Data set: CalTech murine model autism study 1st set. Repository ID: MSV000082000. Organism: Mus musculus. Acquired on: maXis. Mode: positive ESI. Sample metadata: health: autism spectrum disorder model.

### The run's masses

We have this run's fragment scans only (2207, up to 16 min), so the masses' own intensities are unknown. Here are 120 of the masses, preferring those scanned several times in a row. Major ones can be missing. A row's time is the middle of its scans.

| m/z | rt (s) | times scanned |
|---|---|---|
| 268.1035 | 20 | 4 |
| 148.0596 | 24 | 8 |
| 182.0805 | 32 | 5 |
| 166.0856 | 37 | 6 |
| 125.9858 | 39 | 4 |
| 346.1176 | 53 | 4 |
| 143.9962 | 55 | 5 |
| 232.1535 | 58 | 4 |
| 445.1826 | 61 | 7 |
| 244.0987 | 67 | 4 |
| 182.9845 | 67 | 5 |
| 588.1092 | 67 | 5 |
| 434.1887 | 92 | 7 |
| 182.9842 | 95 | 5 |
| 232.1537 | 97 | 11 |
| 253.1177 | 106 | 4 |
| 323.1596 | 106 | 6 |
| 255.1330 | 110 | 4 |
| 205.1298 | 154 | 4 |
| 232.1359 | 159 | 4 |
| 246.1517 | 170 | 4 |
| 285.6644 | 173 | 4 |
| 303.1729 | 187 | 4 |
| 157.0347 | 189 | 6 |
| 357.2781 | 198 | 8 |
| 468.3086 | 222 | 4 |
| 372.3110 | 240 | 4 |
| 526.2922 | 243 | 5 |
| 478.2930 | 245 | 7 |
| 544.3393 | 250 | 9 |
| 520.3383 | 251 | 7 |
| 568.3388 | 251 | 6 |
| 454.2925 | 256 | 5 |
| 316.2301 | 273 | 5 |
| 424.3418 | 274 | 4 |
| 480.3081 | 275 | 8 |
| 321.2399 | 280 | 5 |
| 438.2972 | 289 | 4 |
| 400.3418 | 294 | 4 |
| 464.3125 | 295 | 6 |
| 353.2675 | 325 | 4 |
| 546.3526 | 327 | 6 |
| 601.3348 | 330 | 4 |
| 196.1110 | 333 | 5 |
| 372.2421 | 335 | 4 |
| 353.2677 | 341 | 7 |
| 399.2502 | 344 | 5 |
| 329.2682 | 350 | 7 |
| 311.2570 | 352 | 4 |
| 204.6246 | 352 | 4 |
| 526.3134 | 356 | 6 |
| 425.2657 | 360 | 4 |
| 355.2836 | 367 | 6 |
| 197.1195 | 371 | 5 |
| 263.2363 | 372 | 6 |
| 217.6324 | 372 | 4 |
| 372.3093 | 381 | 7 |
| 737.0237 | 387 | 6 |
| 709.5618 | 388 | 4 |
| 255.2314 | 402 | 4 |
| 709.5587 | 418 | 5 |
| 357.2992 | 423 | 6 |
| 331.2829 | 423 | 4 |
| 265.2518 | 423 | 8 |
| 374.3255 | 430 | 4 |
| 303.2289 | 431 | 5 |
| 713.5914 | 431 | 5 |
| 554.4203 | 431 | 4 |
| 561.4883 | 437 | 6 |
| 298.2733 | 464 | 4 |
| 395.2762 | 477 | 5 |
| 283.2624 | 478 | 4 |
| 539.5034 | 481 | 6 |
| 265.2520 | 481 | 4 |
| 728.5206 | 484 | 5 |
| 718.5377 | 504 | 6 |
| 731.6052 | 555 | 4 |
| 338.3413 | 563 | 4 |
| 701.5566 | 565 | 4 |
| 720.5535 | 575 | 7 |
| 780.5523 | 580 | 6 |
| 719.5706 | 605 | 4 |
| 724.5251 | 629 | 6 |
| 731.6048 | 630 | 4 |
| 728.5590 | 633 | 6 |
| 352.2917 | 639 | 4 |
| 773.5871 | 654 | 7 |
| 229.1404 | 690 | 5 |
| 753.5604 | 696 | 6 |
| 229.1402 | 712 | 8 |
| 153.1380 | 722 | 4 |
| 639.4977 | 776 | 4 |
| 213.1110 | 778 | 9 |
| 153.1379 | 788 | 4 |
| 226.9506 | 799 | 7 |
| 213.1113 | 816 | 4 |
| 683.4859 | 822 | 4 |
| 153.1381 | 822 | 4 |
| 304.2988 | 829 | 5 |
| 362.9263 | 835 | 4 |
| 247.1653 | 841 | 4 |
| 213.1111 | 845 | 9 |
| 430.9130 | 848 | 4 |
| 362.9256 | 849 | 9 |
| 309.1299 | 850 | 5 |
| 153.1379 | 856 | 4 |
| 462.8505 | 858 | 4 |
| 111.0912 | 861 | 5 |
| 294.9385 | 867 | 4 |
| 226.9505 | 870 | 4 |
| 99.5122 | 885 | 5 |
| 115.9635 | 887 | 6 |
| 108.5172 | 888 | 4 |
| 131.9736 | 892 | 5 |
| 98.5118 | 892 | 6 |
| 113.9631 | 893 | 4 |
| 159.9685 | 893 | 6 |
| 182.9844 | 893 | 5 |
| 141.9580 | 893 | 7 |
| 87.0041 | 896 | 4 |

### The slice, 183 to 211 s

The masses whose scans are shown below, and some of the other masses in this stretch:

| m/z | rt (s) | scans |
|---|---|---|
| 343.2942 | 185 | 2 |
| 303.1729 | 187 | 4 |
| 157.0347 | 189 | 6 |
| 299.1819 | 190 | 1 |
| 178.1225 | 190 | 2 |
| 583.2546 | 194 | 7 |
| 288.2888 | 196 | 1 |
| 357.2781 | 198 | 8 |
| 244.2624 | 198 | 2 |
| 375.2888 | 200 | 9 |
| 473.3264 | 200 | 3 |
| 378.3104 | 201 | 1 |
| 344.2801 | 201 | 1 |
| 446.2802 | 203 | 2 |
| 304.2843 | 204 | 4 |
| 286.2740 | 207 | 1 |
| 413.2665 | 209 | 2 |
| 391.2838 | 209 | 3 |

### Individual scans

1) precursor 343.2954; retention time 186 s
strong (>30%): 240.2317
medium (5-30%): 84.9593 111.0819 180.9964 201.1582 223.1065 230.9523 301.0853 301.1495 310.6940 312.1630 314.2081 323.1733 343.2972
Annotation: Ion formula probably C19H39N2O3+. Likely class: Carboxylic acids and derivatives.
Assigned peaks: 201.1582 = C10H21N2O2+ loss of C9H18O; 240.2317 = C15H30NO+ loss of C4H9NO2; 343.2972 = C19H39N2O3+ (precursor)

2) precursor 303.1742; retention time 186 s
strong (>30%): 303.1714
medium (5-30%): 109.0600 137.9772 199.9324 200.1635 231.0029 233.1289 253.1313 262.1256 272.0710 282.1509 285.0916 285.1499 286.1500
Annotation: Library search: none. No formula scored well.

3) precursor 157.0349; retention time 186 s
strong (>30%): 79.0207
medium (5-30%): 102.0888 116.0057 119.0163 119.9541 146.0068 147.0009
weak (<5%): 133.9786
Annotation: Ion formula probably C4H13O2S2+.
Assigned peaks: 79.0207 = C2H7OS+ loss of C2H6OS

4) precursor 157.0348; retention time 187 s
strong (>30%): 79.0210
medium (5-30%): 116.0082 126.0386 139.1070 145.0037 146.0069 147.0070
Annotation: Ion formula probably C4H13O2S2+.
Assigned peaks: 79.0210 = C2H7OS+ loss of C2H6OS

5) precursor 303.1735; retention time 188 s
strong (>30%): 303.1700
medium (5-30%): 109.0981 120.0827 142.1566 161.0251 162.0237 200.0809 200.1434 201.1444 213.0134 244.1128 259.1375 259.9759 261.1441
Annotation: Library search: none. No formula scored well.

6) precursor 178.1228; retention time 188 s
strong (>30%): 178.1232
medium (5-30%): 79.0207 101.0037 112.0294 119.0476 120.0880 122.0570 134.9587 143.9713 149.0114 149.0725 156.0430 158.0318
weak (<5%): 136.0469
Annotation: Composition C11H16NO+; not identified further. A better scan would help confirm this.

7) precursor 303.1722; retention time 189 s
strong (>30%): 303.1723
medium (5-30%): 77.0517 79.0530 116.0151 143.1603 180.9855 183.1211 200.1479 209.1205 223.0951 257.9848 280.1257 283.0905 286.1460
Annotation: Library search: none. No formula scored well. Precursor loses NH3 to 286.1460.

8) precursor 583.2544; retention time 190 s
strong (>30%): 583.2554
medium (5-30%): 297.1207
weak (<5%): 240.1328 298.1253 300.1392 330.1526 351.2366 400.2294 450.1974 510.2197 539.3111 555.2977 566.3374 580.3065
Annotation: Ion formula probably C33H35N4O6+.
Assigned peaks: 240.1328 = C11H18N3O3+; 297.1207 = C17H17N2O3+; 330.1526 = C13H22N4O6+•; 583.2554 = C33H35N4O6+ (precursor)

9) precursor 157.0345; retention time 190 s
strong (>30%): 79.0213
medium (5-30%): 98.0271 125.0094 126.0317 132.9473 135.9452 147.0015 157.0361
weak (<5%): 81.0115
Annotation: Ion formula probably C4H13O2S2+. A better scan would help confirm this.
Assigned peaks: 79.0213 = C2H7OS+ loss of C2H6OS; 125.0094 = C3H9OS2+ loss of CH4O; 157.0361 = C4H13O2S2+ (precursor)

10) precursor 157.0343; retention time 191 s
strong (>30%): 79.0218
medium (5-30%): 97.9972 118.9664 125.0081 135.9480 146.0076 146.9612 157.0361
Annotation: Ion formula probably C4H13O2S2+. A better scan would help confirm this.
Assigned peaks: 79.0218 = C2H7OS+ loss of C2H6OS; 125.0081 = C3H9OS2+ loss of CH4O; 157.0361 = C4H13O2S2+ (precursor)

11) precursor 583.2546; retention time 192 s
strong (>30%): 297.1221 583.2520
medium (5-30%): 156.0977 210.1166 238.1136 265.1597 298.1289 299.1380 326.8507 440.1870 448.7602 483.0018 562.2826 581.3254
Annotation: Ion C33H35N4O6+, likely [M+H]+ of C33H34N4O6; structure open.
Assigned peaks: 297.1221 = C17H17N2O3+; 298.1289 = C14H20NO6+; 299.1380 = C17H19N2O3+; 440.1870 = C31H24N2O+•; 583.2520 = C33H35N4O6+ (precursor)

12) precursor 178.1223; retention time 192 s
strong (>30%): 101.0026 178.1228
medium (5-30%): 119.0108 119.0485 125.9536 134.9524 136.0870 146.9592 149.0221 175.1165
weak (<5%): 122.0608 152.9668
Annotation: Ion formula probably C11H16NO+. A better scan would help confirm this. Some main peaks are unassigned, so the spectrum may be mixed.

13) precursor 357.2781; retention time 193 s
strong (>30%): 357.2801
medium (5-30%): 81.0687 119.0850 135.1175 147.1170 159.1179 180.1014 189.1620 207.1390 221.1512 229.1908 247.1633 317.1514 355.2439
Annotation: Ion formula probably C24H37O2+.

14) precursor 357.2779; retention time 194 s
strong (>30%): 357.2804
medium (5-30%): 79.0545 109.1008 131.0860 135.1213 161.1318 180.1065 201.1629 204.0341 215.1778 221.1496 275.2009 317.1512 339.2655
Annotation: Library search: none. No formula scored well. Precursor loses H2O to 339.2655. Fragments with one fitting formula: 161.1318 C12H17+, 131.0860 C10H11+, 109.1008 C8H13+, 79.0545 C6H7+.

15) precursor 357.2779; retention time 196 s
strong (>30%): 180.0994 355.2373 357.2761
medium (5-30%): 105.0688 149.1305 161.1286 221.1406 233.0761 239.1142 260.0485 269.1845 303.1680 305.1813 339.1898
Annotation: Ion formula probably C24H37O2+. A better scan would help confirm this. Some main peaks are unassigned, so the spectrum may be mixed.

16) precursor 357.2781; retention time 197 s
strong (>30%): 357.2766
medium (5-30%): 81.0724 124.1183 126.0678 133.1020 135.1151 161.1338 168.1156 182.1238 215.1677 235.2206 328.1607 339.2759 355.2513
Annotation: Ion formula probably C24H37O2+.

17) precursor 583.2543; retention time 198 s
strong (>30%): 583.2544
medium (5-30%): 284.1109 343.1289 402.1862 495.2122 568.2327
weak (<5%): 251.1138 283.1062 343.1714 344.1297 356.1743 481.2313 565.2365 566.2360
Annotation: Ion C33H35N4O6+, likely [M+H]+ of C33H34N4O6; structure open. A better scan would help confirm this.
Assigned peaks: 251.1138 = C11H15N4O3+; 283.1062 = C16H15N2O3+; 284.1109 = C13H18NO6+; 343.1289 = C18H19N2O5+; 343.1714 = C15H25N3O6+•; 356.1743 = C23H22N3O+; 402.1862 = C29H24NO+ loss of C4H11N3O5; 568.2327 = C32H32N4O6+•; 583.2544 = C33H35N4O6+ (precursor)

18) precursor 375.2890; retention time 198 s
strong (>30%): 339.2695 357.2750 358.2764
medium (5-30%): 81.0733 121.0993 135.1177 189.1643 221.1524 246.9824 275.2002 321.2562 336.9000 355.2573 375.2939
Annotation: Composition C24H39O3+; not identified further.

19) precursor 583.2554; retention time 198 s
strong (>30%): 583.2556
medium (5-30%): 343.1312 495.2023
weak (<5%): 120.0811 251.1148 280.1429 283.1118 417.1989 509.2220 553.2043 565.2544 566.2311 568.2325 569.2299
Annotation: Ion formula probably C33H35N4O6+. A better scan would help confirm this.
Assigned peaks: 120.0811 = C8H10N+; 251.1148 = C13H17NO4+•; 280.1429 = C17H18N3O+; 283.1118 = C21H15O+; 343.1312 = C23H19O3+; 417.1989 = C22H29N2O6+ loss of C11H6N2; 495.2023 = C29H27N4O4+ loss of C4H8O2; 553.2043 = C31H29N4O6+ loss of C2H6; 568.2325 = C32H32N4O6+•; 583.2556 = C33H35N4O6+ (precursor)

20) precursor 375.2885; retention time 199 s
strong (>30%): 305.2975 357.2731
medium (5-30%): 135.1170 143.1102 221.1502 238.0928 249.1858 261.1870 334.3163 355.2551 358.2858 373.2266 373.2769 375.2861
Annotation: Composition C24H39O3+; not identified further. Some main peaks are unassigned, so the spectrum may be mixed.

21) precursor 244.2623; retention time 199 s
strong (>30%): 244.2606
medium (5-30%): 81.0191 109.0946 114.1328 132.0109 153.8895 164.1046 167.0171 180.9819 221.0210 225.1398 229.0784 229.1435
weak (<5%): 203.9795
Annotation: Ion formula probably C15H34NO+. A better scan would help confirm this.

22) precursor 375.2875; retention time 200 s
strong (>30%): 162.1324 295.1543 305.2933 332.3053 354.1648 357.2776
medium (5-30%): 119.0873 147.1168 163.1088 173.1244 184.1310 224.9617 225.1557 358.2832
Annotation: Ion formula probably C24H39O3+. Some main peaks are unassigned, so the spectrum may be mixed.

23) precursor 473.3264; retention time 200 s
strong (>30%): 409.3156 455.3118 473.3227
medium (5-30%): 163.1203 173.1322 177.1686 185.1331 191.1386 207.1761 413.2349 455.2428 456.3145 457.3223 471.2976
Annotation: Ion formula probably C29H45O5+. Some main peaks are unassigned, so the spectrum may be mixed.

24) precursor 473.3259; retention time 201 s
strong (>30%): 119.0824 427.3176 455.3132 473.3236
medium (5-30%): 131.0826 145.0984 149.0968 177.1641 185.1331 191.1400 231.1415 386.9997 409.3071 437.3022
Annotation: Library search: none. No formula scored well. Precursor loses H2O to 455.3132, 2 H2O to 437.3022, CH2O2 to 427.3176, CH2O2 + H2O to 409.3071.

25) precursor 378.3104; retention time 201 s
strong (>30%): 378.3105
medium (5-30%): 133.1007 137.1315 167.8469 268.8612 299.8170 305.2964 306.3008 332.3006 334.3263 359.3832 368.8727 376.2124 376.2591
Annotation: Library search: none. No formula scored well. Fragments with one fitting formula: 137.1315 C10H17+, 133.1007 C10H13+.

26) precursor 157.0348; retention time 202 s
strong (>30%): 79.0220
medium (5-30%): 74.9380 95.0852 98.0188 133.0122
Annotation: Ion formula probably C4H13O2S2+.
Assigned peaks: 79.0220 = C2H7OS+ loss of C2H6OS

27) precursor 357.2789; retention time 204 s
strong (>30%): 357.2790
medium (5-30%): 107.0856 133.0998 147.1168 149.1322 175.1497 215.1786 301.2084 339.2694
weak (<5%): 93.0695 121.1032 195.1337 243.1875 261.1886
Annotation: Ion formula probably C24H37O2+.

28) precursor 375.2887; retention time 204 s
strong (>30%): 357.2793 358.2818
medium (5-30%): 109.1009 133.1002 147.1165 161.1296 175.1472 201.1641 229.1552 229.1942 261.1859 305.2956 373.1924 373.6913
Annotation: Composition C24H39O3+; not identified further. Likely class: Steroids and steroid derivatives.
Assigned peaks: 109.1009 = C8H13+; 133.1002 = C10H13+; 147.1165 = C11H15+; 175.1472 = C13H19+; 201.1641 = C15H21+ loss of C9H18O3; 229.1942 = C17H25+ loss of C7H14O3; 357.2793 = C24H37O2+ loss of H2O

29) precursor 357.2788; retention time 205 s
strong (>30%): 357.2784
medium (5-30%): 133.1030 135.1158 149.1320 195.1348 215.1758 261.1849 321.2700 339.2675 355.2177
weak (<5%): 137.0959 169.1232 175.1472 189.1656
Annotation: Ion formula probably C24H37O2+.

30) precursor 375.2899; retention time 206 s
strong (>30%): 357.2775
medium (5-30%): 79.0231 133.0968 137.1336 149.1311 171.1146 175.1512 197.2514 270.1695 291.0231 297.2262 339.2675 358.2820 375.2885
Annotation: Composition C24H39O3+; not identified further. Likely class: Steroids and steroid derivatives.
Assigned peaks: 149.1311 = C11H17+; 339.2675 = C24H35O+ loss of 2 H2O; 357.2775 = C24H37O2+ loss of H2O; 375.2885 = C24H39O3+ (precursor)

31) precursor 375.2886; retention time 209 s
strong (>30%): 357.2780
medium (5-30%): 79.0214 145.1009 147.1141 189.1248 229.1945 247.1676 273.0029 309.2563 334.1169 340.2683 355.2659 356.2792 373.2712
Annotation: Composition C24H39O3+; not identified further.
Assigned peaks: 145.1009 = C11H13+; 229.1945 = C17H25+ loss of C7H14O3; 247.1676 = C16H23O2+ loss of C8H16O; 309.2563 = C23H33+; 357.2780 = C24H37O2+ loss of H2O

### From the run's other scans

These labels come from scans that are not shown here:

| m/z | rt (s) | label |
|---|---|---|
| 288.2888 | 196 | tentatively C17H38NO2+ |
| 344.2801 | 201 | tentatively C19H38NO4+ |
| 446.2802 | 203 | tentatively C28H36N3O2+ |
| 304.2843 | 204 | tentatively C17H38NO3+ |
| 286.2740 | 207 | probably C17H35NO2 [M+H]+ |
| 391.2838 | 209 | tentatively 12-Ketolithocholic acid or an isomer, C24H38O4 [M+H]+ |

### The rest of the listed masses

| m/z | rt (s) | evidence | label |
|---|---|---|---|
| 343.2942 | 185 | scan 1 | tentatively C19H39N2O3+ |
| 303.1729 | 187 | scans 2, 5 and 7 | not assigned |
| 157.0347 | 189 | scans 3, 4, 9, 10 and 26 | tentatively C4H13O2S2+ |
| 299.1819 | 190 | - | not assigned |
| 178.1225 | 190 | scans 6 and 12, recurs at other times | probably C11H16NO+ (perhaps background, or a peak's tail) |
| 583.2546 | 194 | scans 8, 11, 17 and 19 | probably C33H34N4O6 [M+H]+ |
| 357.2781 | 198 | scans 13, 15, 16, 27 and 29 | tentatively C24H37O2+ |
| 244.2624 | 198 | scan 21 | tentatively C15H34NO+ |
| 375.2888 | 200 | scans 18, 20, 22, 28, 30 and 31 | probably C24H39O3+ |
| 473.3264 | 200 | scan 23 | tentatively C29H45O5+ (the spectrum may be mixed) |
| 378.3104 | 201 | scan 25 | not assigned |
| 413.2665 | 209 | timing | probably [M+Na]+ of the molecule that gives 391.2838 (tentatively 12-Ketolithocholic acid or an isomer) |

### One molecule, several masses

- At 209 s, 2 masses probably come from one molecule, tentatively 12-Ketolithocholic acid or an isomer (C24H38O4): 391.2838 [M+H]+ and 413.2665 [M+Na]+.